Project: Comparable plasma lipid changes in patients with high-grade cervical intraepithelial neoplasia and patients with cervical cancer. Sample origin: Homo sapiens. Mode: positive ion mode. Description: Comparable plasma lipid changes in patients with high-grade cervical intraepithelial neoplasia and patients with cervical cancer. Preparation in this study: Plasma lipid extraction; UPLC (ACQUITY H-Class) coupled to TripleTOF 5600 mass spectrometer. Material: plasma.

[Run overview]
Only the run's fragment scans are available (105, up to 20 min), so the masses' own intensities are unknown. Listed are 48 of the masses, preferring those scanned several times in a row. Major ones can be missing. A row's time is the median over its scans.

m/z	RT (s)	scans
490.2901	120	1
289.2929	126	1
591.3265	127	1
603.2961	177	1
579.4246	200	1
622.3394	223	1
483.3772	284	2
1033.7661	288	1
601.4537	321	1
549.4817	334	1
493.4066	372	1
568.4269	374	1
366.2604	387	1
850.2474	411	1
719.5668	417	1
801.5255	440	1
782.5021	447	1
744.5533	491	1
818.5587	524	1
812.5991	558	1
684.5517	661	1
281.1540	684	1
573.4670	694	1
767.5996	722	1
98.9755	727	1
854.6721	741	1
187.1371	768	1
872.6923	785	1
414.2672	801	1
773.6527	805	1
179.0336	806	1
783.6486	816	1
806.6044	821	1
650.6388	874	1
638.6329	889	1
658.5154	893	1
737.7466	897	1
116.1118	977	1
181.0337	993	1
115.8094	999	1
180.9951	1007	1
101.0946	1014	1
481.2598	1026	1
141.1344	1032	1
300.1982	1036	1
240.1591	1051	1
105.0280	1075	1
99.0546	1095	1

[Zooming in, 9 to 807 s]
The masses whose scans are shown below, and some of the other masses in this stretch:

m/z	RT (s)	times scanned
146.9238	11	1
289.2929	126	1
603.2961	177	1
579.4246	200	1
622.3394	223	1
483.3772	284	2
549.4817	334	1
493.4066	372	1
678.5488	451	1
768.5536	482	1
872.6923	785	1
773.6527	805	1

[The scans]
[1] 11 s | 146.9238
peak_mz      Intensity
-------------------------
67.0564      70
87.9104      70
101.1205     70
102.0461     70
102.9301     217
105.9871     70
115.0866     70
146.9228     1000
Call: Likely inorganic or metal-containing ion.

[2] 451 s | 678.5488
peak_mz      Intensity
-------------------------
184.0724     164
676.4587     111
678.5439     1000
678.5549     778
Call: Likely the lipid PC O-29:0 (C37H76NO7P, [M+H]+).
Annotated peaks:
678.5439: C37H77NO7P+ (precursor)
184.0724: C5H15NO4P+

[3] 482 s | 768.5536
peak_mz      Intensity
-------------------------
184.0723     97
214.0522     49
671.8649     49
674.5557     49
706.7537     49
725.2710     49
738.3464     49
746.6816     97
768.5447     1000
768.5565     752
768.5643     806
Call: Best ion formula, uncertain: C43H79NO8P+.

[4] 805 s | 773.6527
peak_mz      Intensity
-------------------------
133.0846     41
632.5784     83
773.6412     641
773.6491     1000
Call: Best ion formula, uncertain: C44H90N2O6P+. This scan alone may not settle the call.

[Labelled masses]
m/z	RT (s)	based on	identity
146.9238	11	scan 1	probably an inorganic or metal-containing ion
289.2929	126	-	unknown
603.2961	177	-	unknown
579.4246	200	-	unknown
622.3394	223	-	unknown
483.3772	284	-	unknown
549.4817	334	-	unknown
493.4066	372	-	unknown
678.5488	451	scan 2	likely PC O-29:0, C37H76NO7P [M+H]+
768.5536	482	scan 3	tentatively C43H79NO8P+
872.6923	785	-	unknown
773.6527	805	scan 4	tentatively C44H90N2O6P+